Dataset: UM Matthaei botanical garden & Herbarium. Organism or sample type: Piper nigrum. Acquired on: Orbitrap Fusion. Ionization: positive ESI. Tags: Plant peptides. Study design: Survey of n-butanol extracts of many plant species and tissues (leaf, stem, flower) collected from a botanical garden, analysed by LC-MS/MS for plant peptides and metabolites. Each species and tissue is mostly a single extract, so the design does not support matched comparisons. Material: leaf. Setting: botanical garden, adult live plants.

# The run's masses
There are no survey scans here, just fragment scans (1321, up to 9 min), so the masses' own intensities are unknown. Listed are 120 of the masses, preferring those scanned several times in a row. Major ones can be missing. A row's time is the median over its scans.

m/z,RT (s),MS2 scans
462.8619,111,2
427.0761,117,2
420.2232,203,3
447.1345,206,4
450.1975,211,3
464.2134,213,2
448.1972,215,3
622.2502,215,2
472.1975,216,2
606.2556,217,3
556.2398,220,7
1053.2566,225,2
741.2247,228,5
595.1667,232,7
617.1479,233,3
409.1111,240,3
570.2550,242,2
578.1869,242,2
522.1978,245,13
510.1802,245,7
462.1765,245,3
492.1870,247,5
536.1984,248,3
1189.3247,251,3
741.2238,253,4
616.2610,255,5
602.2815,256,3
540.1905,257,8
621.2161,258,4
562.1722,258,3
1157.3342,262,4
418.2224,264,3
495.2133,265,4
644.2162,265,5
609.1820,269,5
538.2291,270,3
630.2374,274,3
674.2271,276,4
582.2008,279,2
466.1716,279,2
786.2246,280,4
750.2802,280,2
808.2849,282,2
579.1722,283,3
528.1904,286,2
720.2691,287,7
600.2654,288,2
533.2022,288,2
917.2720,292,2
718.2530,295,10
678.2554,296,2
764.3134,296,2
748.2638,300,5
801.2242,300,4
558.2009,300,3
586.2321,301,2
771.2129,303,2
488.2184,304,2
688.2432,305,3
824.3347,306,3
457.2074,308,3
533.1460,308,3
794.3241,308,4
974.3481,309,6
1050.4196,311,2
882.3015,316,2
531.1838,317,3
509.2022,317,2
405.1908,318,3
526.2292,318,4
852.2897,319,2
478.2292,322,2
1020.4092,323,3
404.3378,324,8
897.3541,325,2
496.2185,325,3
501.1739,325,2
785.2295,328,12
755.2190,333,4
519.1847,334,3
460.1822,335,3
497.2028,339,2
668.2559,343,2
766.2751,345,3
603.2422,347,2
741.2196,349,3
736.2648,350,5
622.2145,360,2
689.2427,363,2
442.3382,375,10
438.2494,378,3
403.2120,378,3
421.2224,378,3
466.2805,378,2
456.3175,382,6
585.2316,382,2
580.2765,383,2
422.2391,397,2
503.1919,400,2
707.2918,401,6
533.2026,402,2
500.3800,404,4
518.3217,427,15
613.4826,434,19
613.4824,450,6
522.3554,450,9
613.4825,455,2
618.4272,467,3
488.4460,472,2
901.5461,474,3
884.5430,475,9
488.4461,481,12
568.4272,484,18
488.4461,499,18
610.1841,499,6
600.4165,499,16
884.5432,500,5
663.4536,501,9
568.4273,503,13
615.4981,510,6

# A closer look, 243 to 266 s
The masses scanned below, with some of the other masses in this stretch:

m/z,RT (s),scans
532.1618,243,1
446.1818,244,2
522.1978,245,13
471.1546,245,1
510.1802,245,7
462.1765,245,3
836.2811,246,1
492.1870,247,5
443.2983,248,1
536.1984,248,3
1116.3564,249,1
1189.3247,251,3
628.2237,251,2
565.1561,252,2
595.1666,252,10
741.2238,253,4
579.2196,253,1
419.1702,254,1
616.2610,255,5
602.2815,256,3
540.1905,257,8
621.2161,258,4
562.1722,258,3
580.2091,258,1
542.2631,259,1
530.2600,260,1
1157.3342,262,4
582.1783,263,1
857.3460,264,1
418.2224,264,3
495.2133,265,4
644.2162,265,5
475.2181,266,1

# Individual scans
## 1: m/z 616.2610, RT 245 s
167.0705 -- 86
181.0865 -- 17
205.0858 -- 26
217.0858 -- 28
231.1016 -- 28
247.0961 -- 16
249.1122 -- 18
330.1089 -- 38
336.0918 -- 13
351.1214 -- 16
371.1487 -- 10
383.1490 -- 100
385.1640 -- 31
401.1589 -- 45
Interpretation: Ion C28H42NO14+, likely [M+NH4]+ of C28H38O14; structure open.

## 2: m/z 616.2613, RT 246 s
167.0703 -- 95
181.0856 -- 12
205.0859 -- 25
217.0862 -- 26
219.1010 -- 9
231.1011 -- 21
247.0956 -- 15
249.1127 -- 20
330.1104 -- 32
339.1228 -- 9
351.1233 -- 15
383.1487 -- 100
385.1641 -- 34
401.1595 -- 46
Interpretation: Ion C28H42NO14+, likely [M+NH4]+ of C28H38O14; structure open. Class: Lignan glycosides.

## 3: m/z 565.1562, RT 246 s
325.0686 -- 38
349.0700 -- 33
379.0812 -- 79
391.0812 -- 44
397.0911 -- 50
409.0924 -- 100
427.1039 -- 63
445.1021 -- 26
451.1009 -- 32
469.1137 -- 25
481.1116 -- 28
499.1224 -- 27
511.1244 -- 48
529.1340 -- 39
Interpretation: Mass differences fit 2 H2O to 529.1340, 3 H2O to 511.1244. The ion is C26H29O14+. Class: Flavonoids.

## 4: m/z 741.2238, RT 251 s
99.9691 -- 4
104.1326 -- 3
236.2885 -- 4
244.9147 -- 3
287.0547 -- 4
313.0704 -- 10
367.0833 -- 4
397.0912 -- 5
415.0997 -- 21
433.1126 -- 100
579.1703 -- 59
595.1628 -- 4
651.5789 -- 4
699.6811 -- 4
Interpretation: Mass differences fit C6H10O5 to 579.1703. Likely CC1OC(OC2C(c3c(O)cc(OC4OC(CO)C(O)C(O)C4O)c4c(=O)cc(-c5ccc(O)cc5)oc34)OC(CO)C(O)C2O)C(O)C(O)C1O or a close isomer (C33H40O19, [M+H]+). Class: Flavonoids.

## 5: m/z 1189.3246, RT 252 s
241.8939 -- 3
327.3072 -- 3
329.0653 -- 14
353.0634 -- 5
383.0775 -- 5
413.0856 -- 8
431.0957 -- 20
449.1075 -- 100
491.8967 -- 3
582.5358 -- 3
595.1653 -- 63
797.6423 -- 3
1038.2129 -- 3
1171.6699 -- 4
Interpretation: Tentatively Vicenin 2, O=c1cc(-c2ccc(O)cc2)oc2c(C3OC(CO)C(O)C(O)C3O)c(O)c(C3OC(CO)C(O)C(O)C3O)c(O)c12 or a related isomer (C27H30O15, [2M+H]+). This ion alone may not settle the call.

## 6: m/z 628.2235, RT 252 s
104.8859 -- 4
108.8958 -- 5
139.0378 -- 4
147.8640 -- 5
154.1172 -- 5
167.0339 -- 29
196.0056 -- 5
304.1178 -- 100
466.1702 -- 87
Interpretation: The ion is C28H38NO15+.

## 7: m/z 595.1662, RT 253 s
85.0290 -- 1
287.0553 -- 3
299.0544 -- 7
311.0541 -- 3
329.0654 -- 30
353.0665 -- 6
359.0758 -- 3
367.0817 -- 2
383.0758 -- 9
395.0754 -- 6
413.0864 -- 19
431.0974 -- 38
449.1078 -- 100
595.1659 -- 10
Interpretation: Appears at about the same time as scan 5, and the two masses fit one molecule, C27H30O15, as [2M+H]+ there and [M+H]+ here. That would make the ion C27H31O15+.

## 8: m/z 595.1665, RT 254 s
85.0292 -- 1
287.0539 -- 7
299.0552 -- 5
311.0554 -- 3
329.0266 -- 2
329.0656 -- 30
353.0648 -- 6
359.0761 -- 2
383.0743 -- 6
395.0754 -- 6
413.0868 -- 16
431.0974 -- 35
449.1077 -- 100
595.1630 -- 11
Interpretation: Appears at about the same time as scan 5, and together they fit one molecule, C27H30O15, as [2M+H]+ there and [M+H]+ here. That would make the ion C27H31O15+.

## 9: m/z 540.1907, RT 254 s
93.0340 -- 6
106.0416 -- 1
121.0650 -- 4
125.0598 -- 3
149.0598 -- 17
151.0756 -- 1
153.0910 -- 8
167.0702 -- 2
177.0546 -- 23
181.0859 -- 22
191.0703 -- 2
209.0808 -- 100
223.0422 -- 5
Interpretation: Tentative composition C25H34NO10S+. This ion alone may not settle the call.

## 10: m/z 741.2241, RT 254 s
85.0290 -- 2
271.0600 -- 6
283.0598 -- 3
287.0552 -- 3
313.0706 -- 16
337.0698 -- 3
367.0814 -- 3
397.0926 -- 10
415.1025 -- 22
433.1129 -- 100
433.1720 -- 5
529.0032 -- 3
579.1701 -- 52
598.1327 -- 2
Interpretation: Mass differences fit C6H10O5 to 579.1701. Likely CC1OC(OC2C(c3c(O)cc(OC4OC(CO)C(O)C(O)C4O)c4c(=O)cc(-c5ccc(O)cc5)oc34)OC(CO)C(O)C2O)C(O)C(O)C1O or a close isomer (C33H40O19, [M+H]+).

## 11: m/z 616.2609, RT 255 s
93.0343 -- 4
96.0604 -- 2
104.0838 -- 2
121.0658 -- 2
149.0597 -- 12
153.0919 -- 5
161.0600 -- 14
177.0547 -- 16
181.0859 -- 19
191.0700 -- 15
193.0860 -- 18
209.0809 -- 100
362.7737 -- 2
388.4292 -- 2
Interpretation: Tentatively COc1cc(C=CCO)cc(OC)c1OC(CO)C(O)c1cc(OC)c(OC2OC(CO)C(O)C(O)C2O)c(OC)c1 or a related isomer (C28H38O14, [M+NH4]+). Class: Lignan glycosides.
Chance of each structure for C28H38O14 [M+NH4]+:
  COc1cc(C=CCO)cc(OC)c1OC(CO)C(O)c1cc(OC)c(OC2OC(CO)C(O)C(O)C2O)c(OC)c1 11%
  COc1cc(C(O)C(COC2OC(CO)C(O)C(O)C2O)Oc2c(OC)cc(C=CCO)cc2OC)cc(OC)c1O 9%
  COc1cc(C(O)C(CO)Oc2c(OC)cc(C=CCOC3OC(CO)C(O)C(O)C3O)cc2OC)cc(OC)c1O 4%
  COc1cc(C(O)C(COC2C(O)OC(CO)C(O)C2O)Oc2c(OC)cc(C=CCO)cc2OC)cc(OC)c1O 3%
  none of these 73%

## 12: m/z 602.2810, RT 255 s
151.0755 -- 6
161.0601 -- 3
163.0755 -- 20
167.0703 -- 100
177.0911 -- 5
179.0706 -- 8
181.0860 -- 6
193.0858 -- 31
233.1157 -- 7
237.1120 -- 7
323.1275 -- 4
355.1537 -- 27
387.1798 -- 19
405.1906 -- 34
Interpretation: Tentatively COc1cc(CC(CO)C(COC2OC(CO)C(O)C(O)C2O)Cc2cc(OC)c(O)c(OC)c2)cc(OC)c1O or a related isomer (C28H40O13, [M+NH4]+). Class: Lignan glycosides.
Chance of each structure for C28H40O13 [M+NH4]+:
  COc1cc(CC(CO)C(COC2OC(CO)C(O)C(O)C2O)Cc2cc(OC)c(O)c(OC)c2)cc(OC)c1O 23%
  COCC(Cc1cc(OC)c(O)c(OC)c1)C(COC1OC(CO)C(O)C(O)C1O)Cc1cc(O)c(O)c(OC)c1 4%
  COc1cc(CC(CO)C(CO)Cc2cc(OC)c(OC3OC(CO)C(O)C(O)C3O)c(OC)c2)cc(OC)c1O 3%
  none of these 70%

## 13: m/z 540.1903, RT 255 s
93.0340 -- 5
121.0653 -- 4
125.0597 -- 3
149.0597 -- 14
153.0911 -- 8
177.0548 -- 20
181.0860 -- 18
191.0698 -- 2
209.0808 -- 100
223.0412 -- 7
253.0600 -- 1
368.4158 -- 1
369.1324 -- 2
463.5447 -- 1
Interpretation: Tentative composition C25H34NO10S+. This ion alone may not settle the call.

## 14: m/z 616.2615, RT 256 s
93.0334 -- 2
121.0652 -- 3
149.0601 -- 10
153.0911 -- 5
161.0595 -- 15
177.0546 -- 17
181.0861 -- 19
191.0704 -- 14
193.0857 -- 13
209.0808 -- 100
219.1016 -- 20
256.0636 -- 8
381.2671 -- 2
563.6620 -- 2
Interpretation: Tentatively COc1cc(C=CCO)cc(OC)c1OC(CO)C(O)c1cc(OC)c(OC2OC(CO)C(O)C(O)C2O)c(OC)c1 or a related isomer (C28H38O14, [M+NH4]+).
Chance of each structure for C28H38O14 [M+NH4]+:
  COc1cc(C=CCO)cc(OC)c1OC(CO)C(O)c1cc(OC)c(OC2OC(CO)C(O)C(O)C2O)c(OC)c1 11%
  COc1cc(C(O)C(COC2OC(CO)C(O)C(O)C2O)Oc2c(OC)cc(C=CCO)cc2OC)cc(OC)c1O 9%
  COc1cc(C(O)C(CO)Oc2c(OC)cc(C=CCOC3OC(CO)C(O)C(O)C3O)cc2OC)cc(OC)c1O 4%
  COc1cc(C(O)C(COC2C(O)OC(CO)C(O)C2O)Oc2c(OC)cc(C=CCO)cc2OC)cc(OC)c1O 3%
  none of these 73%

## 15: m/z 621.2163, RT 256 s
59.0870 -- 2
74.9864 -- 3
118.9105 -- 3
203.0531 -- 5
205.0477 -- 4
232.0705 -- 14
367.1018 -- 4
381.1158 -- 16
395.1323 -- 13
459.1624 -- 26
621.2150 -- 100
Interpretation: Appears at about the same time as scan 11, and the two masses fit one molecule, C28H38O14, as [M+NH4]+ there and [M+Na]+ here. So this ion is probably C28H38NaO14+.
Chance of each structure for C28H38O14 [M+Na]+:
  COc1cc(C=CCO)cc(OC)c1OC(CO)C(O)c1cc(OC)c(OC2OC(CO)C(O)C(O)C2O)c(OC)c1 44%
  COc1cc(C(O)C(COC2OC(CO)C(O)C(O)C2O)Oc2c(OC)cc(CC=CO)cc2OC)cc(OC)c1O 4%
  COc1cc(OC(CO)C(O)c2cc(OC)c(OC3OC(CO)C(O)C(O)C3O)c(OC)c2)c(OC)cc1C=CCO 4%
  none of these 48%

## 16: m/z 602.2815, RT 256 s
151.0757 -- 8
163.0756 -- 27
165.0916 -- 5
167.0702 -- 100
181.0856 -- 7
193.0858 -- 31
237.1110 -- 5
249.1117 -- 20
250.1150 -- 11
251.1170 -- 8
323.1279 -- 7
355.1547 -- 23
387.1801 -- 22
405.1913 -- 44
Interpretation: Tentatively COc1cc(CC(CO)C(COC2OC(CO)C(O)C(O)C2O)Cc2cc(OC)c(O)c(OC)c2)cc(OC)c1O or a related isomer (C28H40O13, [M+NH4]+).
Chance of each structure for C28H40O13 [M+NH4]+:
  COc1cc(CC(CO)C(COC2OC(CO)C(O)C(O)C2O)Cc2cc(OC)c(O)c(OC)c2)cc(OC)c1O 23%
  COCC(Cc1cc(OC)c(O)c(OC)c1)C(COC1OC(CO)C(O)C(O)C1O)Cc1cc(O)c(O)c(OC)c1 4%
  COc1cc(CC(CO)C(CO)Cc2cc(OC)c(OC3OC(CO)C(O)C(O)C3O)c(OC)c2)cc(OC)c1O 3%
  none of these 70%

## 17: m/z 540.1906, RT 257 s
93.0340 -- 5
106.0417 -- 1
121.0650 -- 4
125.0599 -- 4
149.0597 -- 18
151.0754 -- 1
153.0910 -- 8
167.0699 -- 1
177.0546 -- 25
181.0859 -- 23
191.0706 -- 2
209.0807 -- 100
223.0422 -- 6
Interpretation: Tentative composition C25H34NO10S+. This ion alone may not settle the call.

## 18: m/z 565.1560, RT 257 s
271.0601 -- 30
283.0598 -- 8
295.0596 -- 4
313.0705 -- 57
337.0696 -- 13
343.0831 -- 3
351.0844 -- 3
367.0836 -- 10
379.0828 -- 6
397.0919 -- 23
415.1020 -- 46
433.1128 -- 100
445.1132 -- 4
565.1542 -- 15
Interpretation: Ion C26H29O14+, likely [M+H]+ of C26H28O14; structure open.
Chance of each structure for C26H28O14 [M+H]+:
  O=c1cc(-c2ccc(O)cc2)oc2c(C3OC(CO)C(O)C(O)C3OC3OCC(O)C(O)C3O)c(O)cc(O)c12 34%
  Isovitexin 2''-O-arabinoside, O=c1cc(-c2ccc(O)cc2)oc2cc(O)c(C3OC(CO)C(O)C(O)C3OC3OCC(O)C(O)C3O)c(O)c12 13%
  none of these 53%

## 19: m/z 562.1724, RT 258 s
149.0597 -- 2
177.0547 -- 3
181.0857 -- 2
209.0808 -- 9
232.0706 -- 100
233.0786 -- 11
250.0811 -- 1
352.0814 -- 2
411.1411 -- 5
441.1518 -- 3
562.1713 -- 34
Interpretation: Ion C25H33NNaO10S+, likely [M+Na]+ of C25H33NO10S; structure open.
Chance of each structure for C25H33NO10S [M+Na]+:
  COc1cc(C(SCC(N)C(=O)O)C(CO)Oc2c(OC)cc(C=CCO)cc2OC)cc(OC)c1O (in silico) 15%
  none of these 85%

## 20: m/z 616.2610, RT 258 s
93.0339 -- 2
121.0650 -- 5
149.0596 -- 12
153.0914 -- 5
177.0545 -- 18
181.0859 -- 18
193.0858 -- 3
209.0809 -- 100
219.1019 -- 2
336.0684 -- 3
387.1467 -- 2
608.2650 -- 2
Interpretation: Tentatively COc1cc(C=CCO)cc(OC)c1OC(CO)C(O)c1cc(OC)c(OC2OC(CO)C(O)C(O)C2O)c(OC)c1 or a related isomer (C28H38O14, [M+NH4]+).
Chance of each structure for C28H38O14 [M+NH4]+:
  COc1cc(C=CCO)cc(OC)c1OC(CO)C(O)c1cc(OC)c(OC2OC(CO)C(O)C(O)C2O)c(OC)c1 11%
  COc1cc(C(O)C(COC2OC(CO)C(O)C(O)C2O)Oc2c(OC)cc(C=CCO)cc2OC)cc(OC)c1O 9%
  COc1cc(C(O)C(CO)Oc2c(OC)cc(C=CCOC3OC(CO)C(O)C(O)C3O)cc2OC)cc(OC)c1O 4%
  COc1cc(C(O)C(COC2C(O)OC(CO)C(O)C2O)Oc2c(OC)cc(C=CCO)cc2OC)cc(OC)c1O 3%
  none of these 73%

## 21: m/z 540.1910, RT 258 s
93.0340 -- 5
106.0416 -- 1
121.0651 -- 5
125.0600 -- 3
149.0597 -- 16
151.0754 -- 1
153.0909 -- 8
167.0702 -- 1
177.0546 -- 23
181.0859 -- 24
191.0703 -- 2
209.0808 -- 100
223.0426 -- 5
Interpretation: Elutes with scan 19, and the two masses fit one molecule, C25H33NO10S, as [M+Na]+ there and [M+H]+ here. That would make the ion C25H34NO10S+.

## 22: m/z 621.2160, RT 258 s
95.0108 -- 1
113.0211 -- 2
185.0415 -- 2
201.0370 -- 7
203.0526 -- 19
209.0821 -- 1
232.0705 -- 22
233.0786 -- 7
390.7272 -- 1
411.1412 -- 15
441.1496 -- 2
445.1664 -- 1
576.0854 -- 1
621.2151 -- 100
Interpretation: Elutes with scan 11, and together they fit one molecule, C28H38O14, as [M+NH4]+ there and [M+Na]+ here. The ion is then C28H38NaO14+.
Chance of each structure for C28H38O14 [M+Na]+:
  COc1cc(C(OC2OC(CO)C(O)C(O)C2O)C(CO)Oc2c(OC)cc(C=CCO)cc2OC)cc(OC)c1O 49%
  COc1cc(C(O)C(COC2OC(CO)C(O)C(O)C2O)Oc2c(OC)cc(CC=CO)cc2OC)cc(OC)c1O 10%
  COc1cc(C(O)C(COC2C(O)OC(CO)C(O)C2O)Oc2c(OC)cc(C=CCO)cc2OC)cc(OC)c1O 4%
  none of these 37%

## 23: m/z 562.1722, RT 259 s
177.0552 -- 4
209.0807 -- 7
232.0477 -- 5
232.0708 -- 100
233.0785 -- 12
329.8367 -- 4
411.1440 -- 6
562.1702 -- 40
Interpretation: Ion C25H33NNaO10S+, likely [M+Na]+ of C25H33NO10S; structure open.
Chance of each structure for C25H33NO10S [M+Na]+:
  COc1cc(C(SCC(N)C(=O)O)C(CO)Oc2c(OC)cc(C=CCO)cc2OC)cc(OC)c1O (in silico) 15%
  none of these 85%

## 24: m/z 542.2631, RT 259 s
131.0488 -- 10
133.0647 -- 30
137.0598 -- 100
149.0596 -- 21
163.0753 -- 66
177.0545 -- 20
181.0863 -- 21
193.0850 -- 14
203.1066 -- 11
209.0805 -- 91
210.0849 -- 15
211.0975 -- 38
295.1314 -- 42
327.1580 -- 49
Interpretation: Tentatively Secoisolariciresinol monoglucoside, COc1cc(CC(CO)C(COC2OC(CO)C(O)C(O)C2O)Cc2ccc(O)c(OC)c2)ccc1O or a related isomer (C26H36O11, [M+NH4]+).
Chance of each structure for C26H36O11 [M+NH4]+:
  Secoisolariciresinol monoglucoside, COc1cc(CC(CO)C(COC2OC(CO)C(O)C(O)C2O)Cc2ccc(O)c(OC)c2)ccc1O 32%
  COc1cc(CC(CO)C(CO)Cc2ccc(OC3OC(CO)C(O)C(O)C3O)c(OC)c2)ccc1O 4%
  none of these 64%

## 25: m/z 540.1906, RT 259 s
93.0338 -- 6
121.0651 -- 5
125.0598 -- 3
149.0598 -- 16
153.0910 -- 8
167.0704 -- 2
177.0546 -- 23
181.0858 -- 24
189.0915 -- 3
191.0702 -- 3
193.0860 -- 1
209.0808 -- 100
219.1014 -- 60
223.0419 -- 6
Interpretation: Appears at about the same time as scan 19, and together they fit one molecule, C25H33NO10S, as [M+Na]+ there and [M+H]+ here. The ion is then C25H34NO10S+.

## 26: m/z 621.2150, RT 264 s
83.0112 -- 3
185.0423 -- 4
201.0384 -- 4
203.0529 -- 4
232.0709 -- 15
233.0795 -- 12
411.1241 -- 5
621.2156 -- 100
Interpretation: Elutes with scan 11, and together they fit one molecule, C28H38O14, as [M+NH4]+ there and [M+Na]+ here. So this ion is probably C28H38NaO14+.
Chance of each structure for C28H38O14 [M+Na]+:
  COc1cc(C(OC2OC(CO)C(O)C(O)C2O)C(CO)Oc2c(OC)cc(C=CCO)cc2OC)cc(OC)c1O 49%
  COc1cc(C(O)C(COC2OC(CO)C(O)C(O)C2O)Oc2c(OC)cc(CC=CO)cc2OC)cc(OC)c1O 10%
  COc1cc(C(O)C(COC2C(O)OC(CO)C(O)C2O)Oc2c(OC)cc(C=CCO)cc2OC)cc(OC)c1O 4%
  none of these 37%

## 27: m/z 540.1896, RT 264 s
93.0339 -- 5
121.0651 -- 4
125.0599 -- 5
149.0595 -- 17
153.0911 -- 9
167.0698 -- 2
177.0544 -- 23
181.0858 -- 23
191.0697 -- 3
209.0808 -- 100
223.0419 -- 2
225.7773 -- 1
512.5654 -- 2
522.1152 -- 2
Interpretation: Elutes with scan 19, and together they fit one molecule, C25H33NO10S, as [M+Na]+ there and [M+H]+ here. Going by this scan only: Tentative formulas, best first: C28H30NO10+ 0.13.

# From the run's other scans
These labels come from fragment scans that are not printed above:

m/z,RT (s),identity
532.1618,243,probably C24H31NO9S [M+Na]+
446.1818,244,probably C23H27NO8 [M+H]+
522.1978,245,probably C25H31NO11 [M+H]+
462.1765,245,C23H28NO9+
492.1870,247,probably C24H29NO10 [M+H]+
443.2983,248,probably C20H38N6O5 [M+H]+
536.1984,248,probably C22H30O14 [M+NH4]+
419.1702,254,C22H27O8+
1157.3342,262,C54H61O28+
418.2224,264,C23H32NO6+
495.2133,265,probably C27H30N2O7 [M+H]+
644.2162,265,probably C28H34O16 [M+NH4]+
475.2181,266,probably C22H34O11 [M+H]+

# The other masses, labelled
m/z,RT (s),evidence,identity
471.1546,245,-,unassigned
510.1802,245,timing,probably [M+H]+ of the molecule that gives 532.1618 (C24H31NO9S)
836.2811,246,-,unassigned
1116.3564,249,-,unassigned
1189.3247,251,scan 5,"tentatively Vicenin 2 or an isomer, C27H30O15 [2M+H]+"
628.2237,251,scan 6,C28H38NO15+
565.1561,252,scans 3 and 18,probably C26H28O14 [M+H]+
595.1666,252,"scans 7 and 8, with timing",probably [M+H]+ of the molecule that gives 1189.3247 (tentatively Vicenin 2 or an isomer)
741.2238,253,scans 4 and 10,"likely CC1OC(OC2C(c3c(O)cc(OC4OC(CO)C(O)C(O)C4O)c4c(=O)cc(-c5ccc(O)cc5)oc34)OC(CO)C(O)C2O)C(O)C(O)C1O or an isomer, C33H40O19 [M+H]+"
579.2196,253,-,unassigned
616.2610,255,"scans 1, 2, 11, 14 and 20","tentatively COc1cc(C=CCO)cc(OC)c1OC(CO)C(O)c1cc(OC)c(OC2OC(CO)C(O)C(O)C2O)c(OC)c1 or an isomer, C28H38O14 [M+NH4]+"
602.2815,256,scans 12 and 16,"tentatively COc1cc(CC(CO)C(COC2OC(CO)C(O)C(O)C2O)Cc2cc(OC)c(O)c(OC)c2)cc(OC)c1O or an isomer, C28H40O13 [M+NH4]+"
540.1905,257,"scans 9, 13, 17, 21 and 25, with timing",probably [M+H]+ of the molecule that gives 562.1722 (C25H33NO10S)
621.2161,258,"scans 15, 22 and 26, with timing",probably [M+Na]+ of the molecule that gives 616.2610 (C28H38O14)
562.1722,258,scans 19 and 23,probably C25H33NO10S [M+Na]+
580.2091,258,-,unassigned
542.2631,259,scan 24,"tentatively Secoisolariciresinol monoglucoside or an isomer, C26H36O11 [M+NH4]+"
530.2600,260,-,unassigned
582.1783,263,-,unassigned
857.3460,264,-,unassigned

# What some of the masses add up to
- At 243 s, 2 masses probably come from one molecule, C24H31NO9S: 532.1618 [M+Na]+ and 510.1802 [M+H]+.
- At 251 s, 2 masses probably come from one molecule, tentatively Vicenin 2 or an isomer (C27H30O15): 1189.3247 [2M+H]+ and 595.1666 [M+H]+.
- At 255 s, 2 masses probably come from one molecule, tentatively COc1cc(C=CCO)cc(OC)c1OC(CO)C(O)c1cc(OC)c(OC2OC(CO)C(O)C(O)C2O)c(OC)c1 or an isomer (C28H38O14): 616.2610 [M+NH4]+ and 621.2161 [M+Na]+.
- At 258 s, 2 masses probably come from one molecule, C25H33NO10S: 562.1722 [M+Na]+ and 540.1905 [M+H]+.